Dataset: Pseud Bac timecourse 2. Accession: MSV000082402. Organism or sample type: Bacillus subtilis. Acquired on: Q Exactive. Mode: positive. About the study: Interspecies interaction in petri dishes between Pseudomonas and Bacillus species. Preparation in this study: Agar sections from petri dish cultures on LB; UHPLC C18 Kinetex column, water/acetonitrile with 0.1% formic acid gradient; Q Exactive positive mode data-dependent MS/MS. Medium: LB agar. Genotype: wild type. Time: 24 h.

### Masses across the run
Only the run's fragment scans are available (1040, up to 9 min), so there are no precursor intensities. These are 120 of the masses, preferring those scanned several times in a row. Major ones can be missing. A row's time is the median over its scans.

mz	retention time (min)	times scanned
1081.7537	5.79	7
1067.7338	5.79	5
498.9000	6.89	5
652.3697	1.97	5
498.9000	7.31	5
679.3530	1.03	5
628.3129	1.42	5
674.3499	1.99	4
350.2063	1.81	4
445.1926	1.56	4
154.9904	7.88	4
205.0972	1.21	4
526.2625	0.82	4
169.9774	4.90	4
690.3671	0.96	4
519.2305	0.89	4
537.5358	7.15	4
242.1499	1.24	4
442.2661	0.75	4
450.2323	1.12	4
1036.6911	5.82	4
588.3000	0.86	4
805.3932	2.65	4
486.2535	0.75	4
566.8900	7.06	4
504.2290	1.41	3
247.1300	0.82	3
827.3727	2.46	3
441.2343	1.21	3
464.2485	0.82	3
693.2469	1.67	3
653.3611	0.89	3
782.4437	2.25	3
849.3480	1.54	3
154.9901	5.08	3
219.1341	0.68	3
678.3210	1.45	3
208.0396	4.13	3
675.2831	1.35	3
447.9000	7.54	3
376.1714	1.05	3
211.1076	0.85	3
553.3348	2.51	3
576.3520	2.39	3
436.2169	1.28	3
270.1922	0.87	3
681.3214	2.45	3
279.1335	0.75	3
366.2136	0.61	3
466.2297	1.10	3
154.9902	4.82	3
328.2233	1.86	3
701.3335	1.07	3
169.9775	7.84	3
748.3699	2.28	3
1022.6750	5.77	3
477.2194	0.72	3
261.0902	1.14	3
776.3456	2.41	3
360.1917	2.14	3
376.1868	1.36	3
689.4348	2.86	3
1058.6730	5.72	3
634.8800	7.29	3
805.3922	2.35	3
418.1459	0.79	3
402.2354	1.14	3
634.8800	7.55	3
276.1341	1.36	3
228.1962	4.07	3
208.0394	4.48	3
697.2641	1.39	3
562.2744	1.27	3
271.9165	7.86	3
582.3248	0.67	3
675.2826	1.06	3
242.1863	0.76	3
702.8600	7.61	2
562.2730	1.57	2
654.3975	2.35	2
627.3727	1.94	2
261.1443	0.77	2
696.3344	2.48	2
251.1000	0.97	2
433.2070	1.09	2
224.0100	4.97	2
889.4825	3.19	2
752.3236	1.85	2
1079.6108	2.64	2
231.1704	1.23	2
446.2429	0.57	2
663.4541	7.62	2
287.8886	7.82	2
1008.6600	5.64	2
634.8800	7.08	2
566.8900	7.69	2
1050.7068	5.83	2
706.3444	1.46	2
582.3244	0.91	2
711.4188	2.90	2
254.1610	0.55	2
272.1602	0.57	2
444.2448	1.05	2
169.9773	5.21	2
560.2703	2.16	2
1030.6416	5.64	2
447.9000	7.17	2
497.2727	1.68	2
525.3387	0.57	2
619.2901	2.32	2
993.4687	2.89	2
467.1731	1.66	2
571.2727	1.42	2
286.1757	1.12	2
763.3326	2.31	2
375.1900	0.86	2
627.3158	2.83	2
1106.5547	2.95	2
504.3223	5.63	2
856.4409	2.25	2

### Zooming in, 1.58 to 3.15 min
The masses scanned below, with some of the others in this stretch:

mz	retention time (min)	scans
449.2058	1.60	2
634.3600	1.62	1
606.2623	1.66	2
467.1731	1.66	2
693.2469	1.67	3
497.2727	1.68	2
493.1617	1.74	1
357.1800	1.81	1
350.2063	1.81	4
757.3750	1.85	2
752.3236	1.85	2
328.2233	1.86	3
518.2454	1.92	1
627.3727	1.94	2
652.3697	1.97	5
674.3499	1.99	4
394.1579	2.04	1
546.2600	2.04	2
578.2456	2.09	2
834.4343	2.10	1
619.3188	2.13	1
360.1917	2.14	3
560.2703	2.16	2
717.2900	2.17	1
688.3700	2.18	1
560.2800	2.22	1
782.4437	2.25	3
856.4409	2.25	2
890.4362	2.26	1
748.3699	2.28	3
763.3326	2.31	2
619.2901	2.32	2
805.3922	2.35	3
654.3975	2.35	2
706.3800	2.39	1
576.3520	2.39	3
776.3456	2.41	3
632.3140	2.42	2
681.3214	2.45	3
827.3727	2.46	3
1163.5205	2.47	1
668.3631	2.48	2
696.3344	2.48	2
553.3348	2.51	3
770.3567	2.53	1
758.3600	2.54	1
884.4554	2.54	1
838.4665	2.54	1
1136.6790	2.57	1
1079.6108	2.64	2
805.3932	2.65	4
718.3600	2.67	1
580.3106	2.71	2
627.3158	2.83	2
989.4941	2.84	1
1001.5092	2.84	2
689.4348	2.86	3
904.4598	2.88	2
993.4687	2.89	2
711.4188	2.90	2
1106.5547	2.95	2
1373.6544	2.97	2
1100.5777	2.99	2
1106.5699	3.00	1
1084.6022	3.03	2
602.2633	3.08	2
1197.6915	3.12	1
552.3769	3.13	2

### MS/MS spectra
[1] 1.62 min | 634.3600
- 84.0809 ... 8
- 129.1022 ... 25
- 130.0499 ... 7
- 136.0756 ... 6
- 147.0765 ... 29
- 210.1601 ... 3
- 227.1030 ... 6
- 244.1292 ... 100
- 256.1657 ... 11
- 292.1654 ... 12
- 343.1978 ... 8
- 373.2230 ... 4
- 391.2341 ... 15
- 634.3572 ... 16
Low-mass fragments fit 147.0765 C5H11N2O3+, 136.0756 C8H10NO+, 130.0499 C5H8NO3+, 129.1022 C6H13N2O+, 84.0809 C5H10N+.

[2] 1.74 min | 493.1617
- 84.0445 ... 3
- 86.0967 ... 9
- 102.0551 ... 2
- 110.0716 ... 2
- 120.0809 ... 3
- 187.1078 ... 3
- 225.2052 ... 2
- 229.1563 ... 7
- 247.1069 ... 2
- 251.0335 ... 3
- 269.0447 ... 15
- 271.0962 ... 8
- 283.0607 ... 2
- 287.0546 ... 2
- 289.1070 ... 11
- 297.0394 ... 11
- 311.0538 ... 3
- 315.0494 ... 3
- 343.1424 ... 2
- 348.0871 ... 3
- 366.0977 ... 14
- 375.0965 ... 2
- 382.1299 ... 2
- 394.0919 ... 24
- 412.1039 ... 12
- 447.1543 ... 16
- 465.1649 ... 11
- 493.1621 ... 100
Formula candidates: C26H25N2O8+, score 0.55. Assuming C26H25N2O8+: assigned product ions: 465.1649 C25H25N2O7+, 447.1543 C25H23N2O6+, 412.1039 C21H18NO8+, 394.0919 C21H16NO7+, 382.1299 C21H20NO6+, 375.0965 C21H15N2O5+, 366.0977 C20H16NO6+, 348.0871 C20H14NO5+, 315.0494 C16H11O7+, 297.0394 C16H9O6+, 289.1070 C16H17O5+, 287.0546 C15H11O6+, 283.0607 C16H11O5+, 271.0962 C16H15O4+, 269.0447 C15H9O5+, 247.1069 C13H15N2O3+, 187.1078 C8H15N2O3+, 120.0809 C8H10N+, 102.0551 C4H8NO2+, 86.0967 C5H12N+, 84.0445 C4H6NO+.

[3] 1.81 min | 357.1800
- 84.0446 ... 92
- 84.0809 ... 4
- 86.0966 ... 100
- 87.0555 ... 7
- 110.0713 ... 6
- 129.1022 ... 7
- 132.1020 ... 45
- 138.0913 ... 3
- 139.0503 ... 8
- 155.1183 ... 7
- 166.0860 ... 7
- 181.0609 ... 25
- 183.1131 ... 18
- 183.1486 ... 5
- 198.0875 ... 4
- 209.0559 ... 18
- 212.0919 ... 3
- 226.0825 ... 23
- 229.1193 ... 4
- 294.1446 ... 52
Low-mass fragments fit 155.1183 C8H15N2O+, 139.0503 C6H7N2O2+, 132.1020 C6H14NO2+, 129.1022 C6H13N2O+, 110.0713 C5H8N3+, 87.0555 C3H7N2O+, 86.0966 C5H12N+, 84.0446 C4H6NO+. Possible markers: 86.0966 (leucine or isoleucine immonium), 84.0446 (glutamate or glutamine fragment).

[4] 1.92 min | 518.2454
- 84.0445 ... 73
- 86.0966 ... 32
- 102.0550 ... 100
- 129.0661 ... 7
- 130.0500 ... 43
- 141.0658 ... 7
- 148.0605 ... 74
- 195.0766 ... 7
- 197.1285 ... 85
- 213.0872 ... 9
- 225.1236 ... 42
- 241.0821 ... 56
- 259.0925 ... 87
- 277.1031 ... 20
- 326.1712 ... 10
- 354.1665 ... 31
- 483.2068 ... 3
Ion C21H36N5O10+, likely [M+NH4]+ of C21H32N4O10; structure open.
Chance of each structure for C21H32N4O10 [M+NH4]+: CC(C)CC(NC(=O)C1CCC(=O)N1)C(=O)NC(CCC(=O)O)C(=O)NC(CCC(=O)O)C(=O)O (in silico) (0.13); CCC(C)C(NC(=O)C1CCC(=O)N1)C(=O)NC(CCC(=O)O)C(=O)NC(CCC(=O)O)C(=O)O (in silico) (0.07); none of these (0.80)
Peak assignments: 84.0445 C4H6NO+; 86.0966 C5H12N+; 102.0550 C4H8NO2+; 129.0661 C5H9N2O2+; 130.0500 C5H8NO3+; 141.0658 C6H9N2O2+; 148.0605 C5H10NO4+; 195.0766 C9H11N2O3+; 197.1285 C10H17N2O2+; 213.0872 C9H13N2O4+; 225.1236 C11H17N2O3+; 241.0821 C10H13N2O5+; 259.0925 C10H15N2O6+; 277.1031 C10H17N2O7+; 326.1712 C15H24N3O5+; 354.1665 C16H24N3O6+

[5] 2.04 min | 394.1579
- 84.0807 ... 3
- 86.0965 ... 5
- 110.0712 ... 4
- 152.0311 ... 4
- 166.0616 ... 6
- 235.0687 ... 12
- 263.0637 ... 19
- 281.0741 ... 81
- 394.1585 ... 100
Ion C16H25N3NaO7+, likely [M+Na]+ of C16H25N3O7; structure open.
Peak assignments: 86.0965 C5H12N+; 110.0712 C5H8N3+; 166.0616 C7H8N3O2+; 235.0687 C9H12N2NaO4+; 263.0637 C10H12N2NaO5+; 281.0741 C10H14N2NaO6+; 394.1585 precursor

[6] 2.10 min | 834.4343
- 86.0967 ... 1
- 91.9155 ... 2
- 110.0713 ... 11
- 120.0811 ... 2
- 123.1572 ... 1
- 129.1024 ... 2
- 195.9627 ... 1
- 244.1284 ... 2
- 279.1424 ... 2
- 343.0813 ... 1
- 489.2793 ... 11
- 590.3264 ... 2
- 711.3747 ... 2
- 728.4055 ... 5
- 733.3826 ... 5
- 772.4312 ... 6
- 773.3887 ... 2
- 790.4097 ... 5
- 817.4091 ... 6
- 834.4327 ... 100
Ion C36H61N9NaO12+, likely [M+Na]+ of C36H61N9O12; structure open. Another ion of the same compound would help confirm this.
Peak assignments: 86.0967 C5H12N+; 110.0713 C5H8N3+; 120.0811 C8H10N+; 129.1024 C6H13N2O+; 711.3747 C30H54N7NaO11+•; 772.4312 C35H59N9NaO9+ (CH2O3 lost); 817.4091 C36H58N8NaO12+ (NH3 lost); 834.4327 precursor

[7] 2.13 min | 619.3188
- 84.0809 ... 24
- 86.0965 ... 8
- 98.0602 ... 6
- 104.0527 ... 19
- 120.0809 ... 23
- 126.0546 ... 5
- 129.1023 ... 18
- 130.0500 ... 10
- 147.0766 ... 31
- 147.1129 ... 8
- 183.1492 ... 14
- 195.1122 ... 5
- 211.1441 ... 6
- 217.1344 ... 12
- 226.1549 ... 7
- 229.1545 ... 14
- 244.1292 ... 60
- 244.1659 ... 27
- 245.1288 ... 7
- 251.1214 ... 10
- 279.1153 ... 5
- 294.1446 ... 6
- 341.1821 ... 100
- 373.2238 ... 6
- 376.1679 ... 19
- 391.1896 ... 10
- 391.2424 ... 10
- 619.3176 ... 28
Low-mass fragments fit 147.1129 C6H15N2O2+, 147.0766 C5H11N2O3+, 130.0500 C5H8NO3+, 129.1023 C6H13N2O+, 120.0809 C8H10N+, 98.0602 C5H8NO+, 86.0965 C5H12N+, 84.0809 C5H10N+. Possible markers: 120.0809 (phenylalanine immonium), 84.0809 (lysine or pipecolate immonium).

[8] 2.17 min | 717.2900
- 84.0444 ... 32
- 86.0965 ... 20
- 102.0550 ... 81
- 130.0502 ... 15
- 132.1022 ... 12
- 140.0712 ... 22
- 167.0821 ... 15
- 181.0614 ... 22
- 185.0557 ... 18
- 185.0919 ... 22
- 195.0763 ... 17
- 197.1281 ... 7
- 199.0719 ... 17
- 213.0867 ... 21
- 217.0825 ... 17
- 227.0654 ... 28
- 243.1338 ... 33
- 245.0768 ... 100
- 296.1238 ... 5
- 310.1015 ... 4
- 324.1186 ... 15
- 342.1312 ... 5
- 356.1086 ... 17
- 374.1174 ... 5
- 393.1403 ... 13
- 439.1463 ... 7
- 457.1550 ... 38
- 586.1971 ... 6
Low-mass fragments fit 167.0821 C8H11N2O2+, 140.0712 C7H10NO2+, 132.1022 C6H14NO2+, 130.0502 C5H8NO3+, 102.0550 C4H8NO2+, 86.0965 C5H12N+, 84.0444 C4H6NO+. Possible markers: 86.0965 (leucine or isoleucine immonium), 84.0444 (glutamate or glutamine fragment).

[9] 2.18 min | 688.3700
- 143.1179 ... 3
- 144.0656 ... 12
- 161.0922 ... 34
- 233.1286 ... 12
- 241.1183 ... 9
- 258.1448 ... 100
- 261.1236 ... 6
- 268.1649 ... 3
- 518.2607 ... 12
Low-mass fragments fit 161.0922 C6H13N2O3+, 144.0656 C6H10NO3+.

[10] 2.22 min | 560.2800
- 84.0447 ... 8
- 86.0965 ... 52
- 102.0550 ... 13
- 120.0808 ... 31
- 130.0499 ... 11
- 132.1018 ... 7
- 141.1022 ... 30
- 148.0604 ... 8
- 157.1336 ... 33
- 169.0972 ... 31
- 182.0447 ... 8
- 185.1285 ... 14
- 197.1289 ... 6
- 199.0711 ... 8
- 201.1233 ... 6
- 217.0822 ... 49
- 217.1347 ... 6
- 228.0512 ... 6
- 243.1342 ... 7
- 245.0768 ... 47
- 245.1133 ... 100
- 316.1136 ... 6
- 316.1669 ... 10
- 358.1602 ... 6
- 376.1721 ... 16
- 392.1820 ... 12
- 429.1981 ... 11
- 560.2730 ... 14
Low-mass fragments fit 169.0972 C8H13N2O2+, 157.1336 C8H17N2O+, 148.0604 C5H10NO4+, 141.1022 C7H13N2O+, 132.1018 C6H14NO2+, 130.0499 C5H8NO3+, 120.0808 C8H10N+, 102.0550 C4H8NO2+, 86.0965 C5H12N+, 84.0447 C4H6NO+. Possible markers: 120.0808 (phenylalanine immonium), 86.0965 (leucine or isoleucine immonium).

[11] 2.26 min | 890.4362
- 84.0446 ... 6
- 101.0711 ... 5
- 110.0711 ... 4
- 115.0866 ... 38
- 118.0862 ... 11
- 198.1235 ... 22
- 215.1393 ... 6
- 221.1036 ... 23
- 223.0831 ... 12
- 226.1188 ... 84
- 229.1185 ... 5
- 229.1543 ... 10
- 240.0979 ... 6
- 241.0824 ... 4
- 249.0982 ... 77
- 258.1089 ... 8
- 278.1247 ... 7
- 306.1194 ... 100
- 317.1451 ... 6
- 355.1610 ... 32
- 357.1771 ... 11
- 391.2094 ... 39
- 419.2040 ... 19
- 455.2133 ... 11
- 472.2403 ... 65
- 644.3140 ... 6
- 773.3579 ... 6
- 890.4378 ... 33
Low-mass fragments fit 118.0862 C5H12NO2+, 115.0866 C5H11N2O+, 101.0711 C4H9N2O+, 84.0446 C4H6NO+.

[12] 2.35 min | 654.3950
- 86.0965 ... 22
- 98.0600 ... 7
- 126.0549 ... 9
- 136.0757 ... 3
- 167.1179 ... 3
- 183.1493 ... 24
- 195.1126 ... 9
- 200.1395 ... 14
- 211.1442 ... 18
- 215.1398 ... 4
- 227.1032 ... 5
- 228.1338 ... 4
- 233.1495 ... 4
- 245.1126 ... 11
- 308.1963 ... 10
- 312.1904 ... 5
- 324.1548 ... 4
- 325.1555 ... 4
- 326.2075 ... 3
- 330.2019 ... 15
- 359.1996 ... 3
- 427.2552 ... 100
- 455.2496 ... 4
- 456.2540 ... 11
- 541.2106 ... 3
Low-mass fragments fit 126.0549 C6H8NO2+, 98.0600 C5H8NO+, 86.0965 C5H12N+. Possible markers: 86.0965 (leucine or isoleucine immonium).

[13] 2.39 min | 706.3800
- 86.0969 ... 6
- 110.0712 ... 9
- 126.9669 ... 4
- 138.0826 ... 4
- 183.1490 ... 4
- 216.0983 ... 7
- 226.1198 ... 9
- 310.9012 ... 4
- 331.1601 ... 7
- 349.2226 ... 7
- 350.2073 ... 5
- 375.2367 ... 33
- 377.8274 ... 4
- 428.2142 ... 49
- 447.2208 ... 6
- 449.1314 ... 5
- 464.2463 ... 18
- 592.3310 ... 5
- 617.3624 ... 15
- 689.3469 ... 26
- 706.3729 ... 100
Low-mass fragments fit 110.0712 C5H8N3+, 86.0969 C5H12N+. Possible markers: 110.0712 (histidine immonium).

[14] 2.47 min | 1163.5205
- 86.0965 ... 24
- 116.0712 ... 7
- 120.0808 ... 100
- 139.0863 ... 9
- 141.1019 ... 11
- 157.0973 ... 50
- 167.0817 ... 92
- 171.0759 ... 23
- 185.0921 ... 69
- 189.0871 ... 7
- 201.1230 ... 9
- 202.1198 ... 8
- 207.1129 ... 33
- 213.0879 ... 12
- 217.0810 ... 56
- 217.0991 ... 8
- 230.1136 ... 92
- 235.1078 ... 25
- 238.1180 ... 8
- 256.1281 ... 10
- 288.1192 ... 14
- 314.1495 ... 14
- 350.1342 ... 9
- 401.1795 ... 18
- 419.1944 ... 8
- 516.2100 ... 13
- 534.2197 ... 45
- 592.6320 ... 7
Low-mass fragments fit 171.0759 C7H11N2O3+, 167.0817 C8H11N2O2+, 157.0973 C7H13N2O2+, 139.0863 C7H11N2O+, 120.0808 C8H10N+, 116.0712 C5H10NO2+, 86.0965 C5H12N+. Possible markers: 120.0808 (phenylalanine immonium), 86.0965 (leucine or isoleucine immonium).

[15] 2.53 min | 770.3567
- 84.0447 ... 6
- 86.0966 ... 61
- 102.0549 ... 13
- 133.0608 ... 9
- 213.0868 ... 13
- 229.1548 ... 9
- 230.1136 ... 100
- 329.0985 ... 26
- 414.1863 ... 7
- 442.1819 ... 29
Ion C33H52N7O14+, likely [M+H]+ of C33H51N7O14; structure open.
Peak assignments: 84.0447 C4H6NO+; 86.0966 C5H12N+; 102.0549 C4H8NO2+; 133.0608 C4H9N2O3+; 213.0868 C9H13N2O4+; 229.1548 C11H21N2O3+; 230.1136 C9H16N3O4+

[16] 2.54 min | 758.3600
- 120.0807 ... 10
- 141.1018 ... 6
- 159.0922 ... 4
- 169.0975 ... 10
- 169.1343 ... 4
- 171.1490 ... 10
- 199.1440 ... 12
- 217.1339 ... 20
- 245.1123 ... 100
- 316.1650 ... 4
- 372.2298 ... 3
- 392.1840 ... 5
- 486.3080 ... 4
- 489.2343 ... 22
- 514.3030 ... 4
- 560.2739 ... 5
Low-mass fragments fit 171.1490 C9H19N2O+, 169.0975 C8H13N2O2+, 120.0807 C8H10N+.

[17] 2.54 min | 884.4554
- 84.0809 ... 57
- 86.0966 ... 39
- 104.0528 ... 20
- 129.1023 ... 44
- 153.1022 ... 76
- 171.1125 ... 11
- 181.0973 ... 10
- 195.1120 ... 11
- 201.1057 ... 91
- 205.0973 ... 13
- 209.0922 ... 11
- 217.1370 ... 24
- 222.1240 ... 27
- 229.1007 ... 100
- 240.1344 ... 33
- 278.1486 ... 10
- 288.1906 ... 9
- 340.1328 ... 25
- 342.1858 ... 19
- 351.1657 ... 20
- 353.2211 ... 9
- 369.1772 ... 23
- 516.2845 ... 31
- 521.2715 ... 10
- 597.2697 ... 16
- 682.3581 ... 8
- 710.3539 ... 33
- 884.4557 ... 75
Low-mass fragments fit 153.1022 C8H13N2O+, 129.1023 C6H13N2O+, 86.0966 C5H12N+, 84.0809 C5H10N+. Possible markers: 86.0966 (leucine or isoleucine immonium), 84.0809 (lysine or pipecolate immonium).

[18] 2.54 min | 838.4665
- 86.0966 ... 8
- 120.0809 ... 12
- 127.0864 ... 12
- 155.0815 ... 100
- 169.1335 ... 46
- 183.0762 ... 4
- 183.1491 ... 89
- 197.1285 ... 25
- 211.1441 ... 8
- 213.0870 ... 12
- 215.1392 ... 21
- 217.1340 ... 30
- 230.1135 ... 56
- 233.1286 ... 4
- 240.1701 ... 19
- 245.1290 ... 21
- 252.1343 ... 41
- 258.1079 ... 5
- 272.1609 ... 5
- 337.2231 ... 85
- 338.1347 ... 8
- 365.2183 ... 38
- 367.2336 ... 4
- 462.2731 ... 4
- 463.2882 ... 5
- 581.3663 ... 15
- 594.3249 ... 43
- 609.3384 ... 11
[M+H]+ of C38H63N9O12; a weak lead is CC(C)CC(NC(=O)C(NC(=O)C1CCCN1C(=O)C(CCC(=O)O)NC(=O)C(N)CCC(N)=O)C(C)C)C(=O)NCC(=O)N1CCCC1C(=O)NC(C(=O)O)C(C)C or something close to it. This scan alone may not settle the call.
Chance of each structure for C38H63N9O12 [M+H]+: CC(C)CC(NC(=O)C(NC(=O)C1CCCN1C(=O)C(CCC(=O)O)NC(=O)C(N)CCC(N)=O)C(C)C)C(=O)NCC(=O)N1CCCC1C(=O)NC(C(=O)O)C(C)C (0.31); none of these (0.69)
Peak assignments: 86.0966 C5H12N+; 120.0809 C8H10N+; 127.0864 C6H11N2O+; 155.0815 C7H11N2O2+; 169.1335 C9H17N2O+; 183.1491 C10H19N2O+; 197.1285 C10H17N2O2+; 211.1441 C11H19N2O2+; 213.0870 C9H13N2O4+; 215.1392 C10H19N2O3+; 217.1340 C13H17N2O+; 230.1135 C9H16N3O4+; 233.1286 C13H17N2O2+; 240.1701 C12H22N3O2+; 245.1290 C14H17N2O2+; 252.1343 C12H18N3O3+; 258.1079 C10H16N3O5+; 463.2882 C19H39N6O7+; 609.3384 C31H49N2O10+

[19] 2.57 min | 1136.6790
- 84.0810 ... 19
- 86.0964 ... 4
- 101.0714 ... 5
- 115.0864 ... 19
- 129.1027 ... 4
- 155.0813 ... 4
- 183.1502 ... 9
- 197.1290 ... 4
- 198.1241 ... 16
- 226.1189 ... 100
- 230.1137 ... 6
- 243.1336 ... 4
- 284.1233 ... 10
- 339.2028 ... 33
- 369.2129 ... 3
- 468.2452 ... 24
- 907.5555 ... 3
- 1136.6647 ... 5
Low-mass fragments fit 115.0864 C5H11N2O+, 101.0714 C4H9N2O+, 84.0810 C5H10N+. Possible markers: 84.0810 (lysine or pipecolate immonium).

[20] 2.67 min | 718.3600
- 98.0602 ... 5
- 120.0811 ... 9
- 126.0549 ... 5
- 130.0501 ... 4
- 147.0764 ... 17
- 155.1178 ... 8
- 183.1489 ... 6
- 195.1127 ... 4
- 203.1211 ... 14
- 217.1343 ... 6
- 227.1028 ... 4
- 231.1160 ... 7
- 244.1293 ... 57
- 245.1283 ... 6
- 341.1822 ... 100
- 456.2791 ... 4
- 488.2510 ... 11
[M+H]+ of C34H51N7O8S; a weak lead is CSCCC(NC(=O)C(N)C(C)C)C(=O)NC(Cc1ccccc1)C(=O)N1CCCC1C(=O)N1CCCC1C(=O)NC(CCC(N)=O)C(=O)O or something close to it.
Peak assignments: 98.0602 C5H8NO+; 120.0811 C8H10N+; 126.0549 C6H8NO2+; 130.0501 C5H8NO3+; 147.0764 C5H11N2O3+; 155.1178 C8H15N2O+; 183.1489 C10H19N2O+; 195.1127 C10H15N2O2+; 203.1211 C9H19N2OS+; 217.1343 C13H17N2O+; 227.1028 C10H15N2O4+; 244.1293 C10H18N3O4+; 245.1283 C14H17N2O2+; 341.1822 C15H25N4O5+

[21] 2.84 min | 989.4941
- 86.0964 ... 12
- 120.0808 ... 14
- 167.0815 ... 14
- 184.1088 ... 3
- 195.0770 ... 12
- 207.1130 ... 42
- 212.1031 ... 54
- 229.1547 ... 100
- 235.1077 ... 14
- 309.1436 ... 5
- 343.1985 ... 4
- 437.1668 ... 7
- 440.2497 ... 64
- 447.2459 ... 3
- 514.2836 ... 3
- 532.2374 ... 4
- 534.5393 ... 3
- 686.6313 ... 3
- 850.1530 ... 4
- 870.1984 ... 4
Best ion formula, uncertain: C45H69N10O15+. This scan alone may not settle the call.
Peak assignments: 86.0964 C5H12N+; 120.0808 C8H10N+; 167.0815 C8H11N2O2+; 195.0770 C9H11N2O3+; 207.1130 C11H15N2O2+; 212.1031 C9H14N3O3+; 229.1547 C11H21N2O3+; 235.1077 C12H15N2O3+; 309.1436 C15H21N2O5+

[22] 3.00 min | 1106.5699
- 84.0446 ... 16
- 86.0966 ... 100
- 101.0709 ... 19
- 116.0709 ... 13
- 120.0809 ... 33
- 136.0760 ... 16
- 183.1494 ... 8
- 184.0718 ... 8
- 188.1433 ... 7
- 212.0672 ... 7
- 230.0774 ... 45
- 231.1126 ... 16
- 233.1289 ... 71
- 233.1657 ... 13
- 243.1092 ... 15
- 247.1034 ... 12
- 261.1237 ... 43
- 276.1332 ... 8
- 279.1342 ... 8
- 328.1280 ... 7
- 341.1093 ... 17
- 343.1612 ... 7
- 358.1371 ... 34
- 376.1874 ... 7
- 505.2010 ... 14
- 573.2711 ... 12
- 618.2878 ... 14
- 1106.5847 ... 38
Best ion formula, uncertain: C53H77N12O14+. The selected precursor is its M+1 isotope peak.

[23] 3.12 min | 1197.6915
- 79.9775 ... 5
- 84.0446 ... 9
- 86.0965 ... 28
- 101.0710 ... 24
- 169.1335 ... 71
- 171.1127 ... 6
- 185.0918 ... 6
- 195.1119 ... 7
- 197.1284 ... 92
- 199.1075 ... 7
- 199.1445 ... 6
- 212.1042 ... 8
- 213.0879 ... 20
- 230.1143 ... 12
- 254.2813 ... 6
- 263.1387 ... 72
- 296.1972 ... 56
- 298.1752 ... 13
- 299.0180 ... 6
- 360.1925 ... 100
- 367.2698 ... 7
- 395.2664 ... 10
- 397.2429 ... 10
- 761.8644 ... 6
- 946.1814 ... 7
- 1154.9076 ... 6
Low-mass fragments fit 171.1127 C8H15N2O2+, 169.1335 C9H17N2O+, 101.0710 C4H9N2O+, 86.0965 C5H12N+, 84.0446 C4H6NO+. Possible markers: 86.0965 (leucine or isoleucine immonium).

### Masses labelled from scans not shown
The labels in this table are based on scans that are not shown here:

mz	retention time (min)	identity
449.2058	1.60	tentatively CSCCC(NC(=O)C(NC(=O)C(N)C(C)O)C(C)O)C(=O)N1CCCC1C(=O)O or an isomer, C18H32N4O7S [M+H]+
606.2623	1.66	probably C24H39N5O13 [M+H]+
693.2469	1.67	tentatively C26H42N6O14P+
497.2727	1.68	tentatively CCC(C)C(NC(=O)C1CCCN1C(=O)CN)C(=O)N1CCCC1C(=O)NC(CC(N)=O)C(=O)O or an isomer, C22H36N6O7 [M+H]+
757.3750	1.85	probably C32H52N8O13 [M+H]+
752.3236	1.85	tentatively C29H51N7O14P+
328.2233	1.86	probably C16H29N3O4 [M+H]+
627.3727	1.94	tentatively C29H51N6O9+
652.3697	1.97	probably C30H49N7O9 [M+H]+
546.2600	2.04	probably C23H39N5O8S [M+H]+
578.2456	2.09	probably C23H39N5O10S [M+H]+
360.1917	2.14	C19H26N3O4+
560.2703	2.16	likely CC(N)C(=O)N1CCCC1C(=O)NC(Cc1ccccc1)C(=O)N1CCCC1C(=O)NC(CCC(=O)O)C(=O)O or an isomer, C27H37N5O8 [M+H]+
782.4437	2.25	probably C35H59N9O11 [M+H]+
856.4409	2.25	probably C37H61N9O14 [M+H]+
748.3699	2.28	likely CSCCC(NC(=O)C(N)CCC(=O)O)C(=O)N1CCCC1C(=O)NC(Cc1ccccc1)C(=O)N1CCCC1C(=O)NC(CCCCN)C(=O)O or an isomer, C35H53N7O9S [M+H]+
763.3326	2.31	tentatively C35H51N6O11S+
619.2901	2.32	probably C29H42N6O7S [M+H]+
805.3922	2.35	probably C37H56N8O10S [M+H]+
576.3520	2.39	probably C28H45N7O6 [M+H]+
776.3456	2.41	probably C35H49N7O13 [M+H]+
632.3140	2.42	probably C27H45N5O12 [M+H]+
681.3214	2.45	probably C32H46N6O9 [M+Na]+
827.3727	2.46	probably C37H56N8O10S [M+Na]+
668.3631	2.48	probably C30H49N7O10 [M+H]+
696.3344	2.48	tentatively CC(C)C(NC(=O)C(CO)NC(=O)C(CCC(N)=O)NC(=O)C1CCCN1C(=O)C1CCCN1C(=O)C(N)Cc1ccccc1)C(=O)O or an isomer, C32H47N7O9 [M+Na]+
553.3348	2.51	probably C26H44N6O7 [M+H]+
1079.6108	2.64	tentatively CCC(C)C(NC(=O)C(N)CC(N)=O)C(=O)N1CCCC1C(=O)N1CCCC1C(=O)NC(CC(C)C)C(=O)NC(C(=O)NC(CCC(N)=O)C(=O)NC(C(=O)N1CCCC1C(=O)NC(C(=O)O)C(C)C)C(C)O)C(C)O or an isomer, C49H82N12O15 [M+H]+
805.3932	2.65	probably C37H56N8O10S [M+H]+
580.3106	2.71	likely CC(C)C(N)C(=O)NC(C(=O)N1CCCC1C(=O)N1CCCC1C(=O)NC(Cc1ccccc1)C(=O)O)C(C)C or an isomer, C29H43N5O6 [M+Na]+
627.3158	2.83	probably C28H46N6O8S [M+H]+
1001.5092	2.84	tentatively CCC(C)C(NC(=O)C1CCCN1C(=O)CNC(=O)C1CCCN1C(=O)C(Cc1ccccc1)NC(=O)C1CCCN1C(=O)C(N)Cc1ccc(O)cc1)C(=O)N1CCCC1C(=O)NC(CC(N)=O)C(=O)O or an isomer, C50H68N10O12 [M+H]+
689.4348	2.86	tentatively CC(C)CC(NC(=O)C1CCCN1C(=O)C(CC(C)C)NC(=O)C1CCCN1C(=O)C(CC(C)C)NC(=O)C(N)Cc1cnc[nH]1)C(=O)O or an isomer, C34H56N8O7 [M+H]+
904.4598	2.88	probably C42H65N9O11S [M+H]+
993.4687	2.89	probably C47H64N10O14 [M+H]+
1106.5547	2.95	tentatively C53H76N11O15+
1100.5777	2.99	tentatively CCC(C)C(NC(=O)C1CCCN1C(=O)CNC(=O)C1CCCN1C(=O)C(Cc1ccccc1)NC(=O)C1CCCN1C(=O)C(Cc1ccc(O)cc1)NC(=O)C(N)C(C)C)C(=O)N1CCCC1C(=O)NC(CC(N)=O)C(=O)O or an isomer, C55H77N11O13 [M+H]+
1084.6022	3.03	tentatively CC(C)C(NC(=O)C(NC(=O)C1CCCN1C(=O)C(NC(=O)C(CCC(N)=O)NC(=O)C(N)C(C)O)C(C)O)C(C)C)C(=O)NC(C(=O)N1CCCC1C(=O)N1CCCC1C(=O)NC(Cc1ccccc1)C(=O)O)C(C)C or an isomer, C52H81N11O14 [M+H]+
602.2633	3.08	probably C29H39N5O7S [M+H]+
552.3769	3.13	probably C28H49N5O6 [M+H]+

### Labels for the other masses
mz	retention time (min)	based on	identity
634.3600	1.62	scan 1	not assigned
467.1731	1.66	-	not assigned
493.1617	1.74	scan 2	not assigned
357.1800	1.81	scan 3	not assigned
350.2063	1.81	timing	probably [M+Na]+ of the molecule that gives 328.2233 (C16H29N3O4)
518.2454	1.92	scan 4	probably C21H32N4O10 [M+NH4]+
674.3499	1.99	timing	probably [M+Na]+ of the molecule that gives 652.3697 (C30H49N7O9)
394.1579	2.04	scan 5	probably C16H25N3O7 [M+Na]+
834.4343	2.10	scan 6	probably C36H61N9O12 [M+Na]+
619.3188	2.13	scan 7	not assigned
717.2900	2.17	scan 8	not assigned
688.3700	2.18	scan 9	not assigned
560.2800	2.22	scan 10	not assigned
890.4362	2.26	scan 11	not assigned
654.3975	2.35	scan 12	not assigned
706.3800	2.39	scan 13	not assigned
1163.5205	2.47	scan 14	not assigned
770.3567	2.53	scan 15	probably C33H51N7O14 [M+H]+
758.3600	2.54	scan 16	not assigned
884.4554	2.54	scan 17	not assigned
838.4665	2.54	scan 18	tentatively CC(C)CC(NC(=O)C(NC(=O)C1CCCN1C(=O)C(CCC(=O)O)NC(=O)C(N)CCC(N)=O)C(C)C)C(=O)NCC(=O)N1CCCC1C(=O)NC(C(=O)O)C(C)C or an isomer, C38H63N9O12 [M+H]+
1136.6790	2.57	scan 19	not assigned
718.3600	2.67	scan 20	tentatively CSCCC(NC(=O)C(N)C(C)C)C(=O)NC(Cc1ccccc1)C(=O)N1CCCC1C(=O)N1CCCC1C(=O)NC(CCC(N)=O)C(=O)O or an isomer, C34H51N7O8S [M+H]+
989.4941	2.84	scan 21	tentatively C45H69N10O15+
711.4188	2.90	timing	probably [M+Na]+ of the molecule that gives 689.4348 (C34H56N8O7)
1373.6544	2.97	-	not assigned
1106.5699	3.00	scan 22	perhaps an isotope peak of C53H77N12O14+
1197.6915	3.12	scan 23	not assigned

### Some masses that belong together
- At 1.86 min, 2 masses probably come from one molecule, C16H29N3O4: 328.2233 [M+H]+ and 350.2063 [M+Na]+.
- At 1.97 min, 2 masses probably come from one molecule, C30H49N7O9: 652.3697 [M+H]+ and 674.3499 [M+Na]+.
- At 2.86 min, 2 masses probably come from one molecule, tentatively CC(C)CC(NC(=O)C1CCCN1C(=O)C(CC(C)C)NC(=O)C1CCCN1C(=O)C(CC(C)C)NC(=O)C(N)Cc1cnc[nH]1)C(=O)O or an isomer (C34H56N8O7): 689.4348 [M+H]+ and 711.4188 [M+Na]+.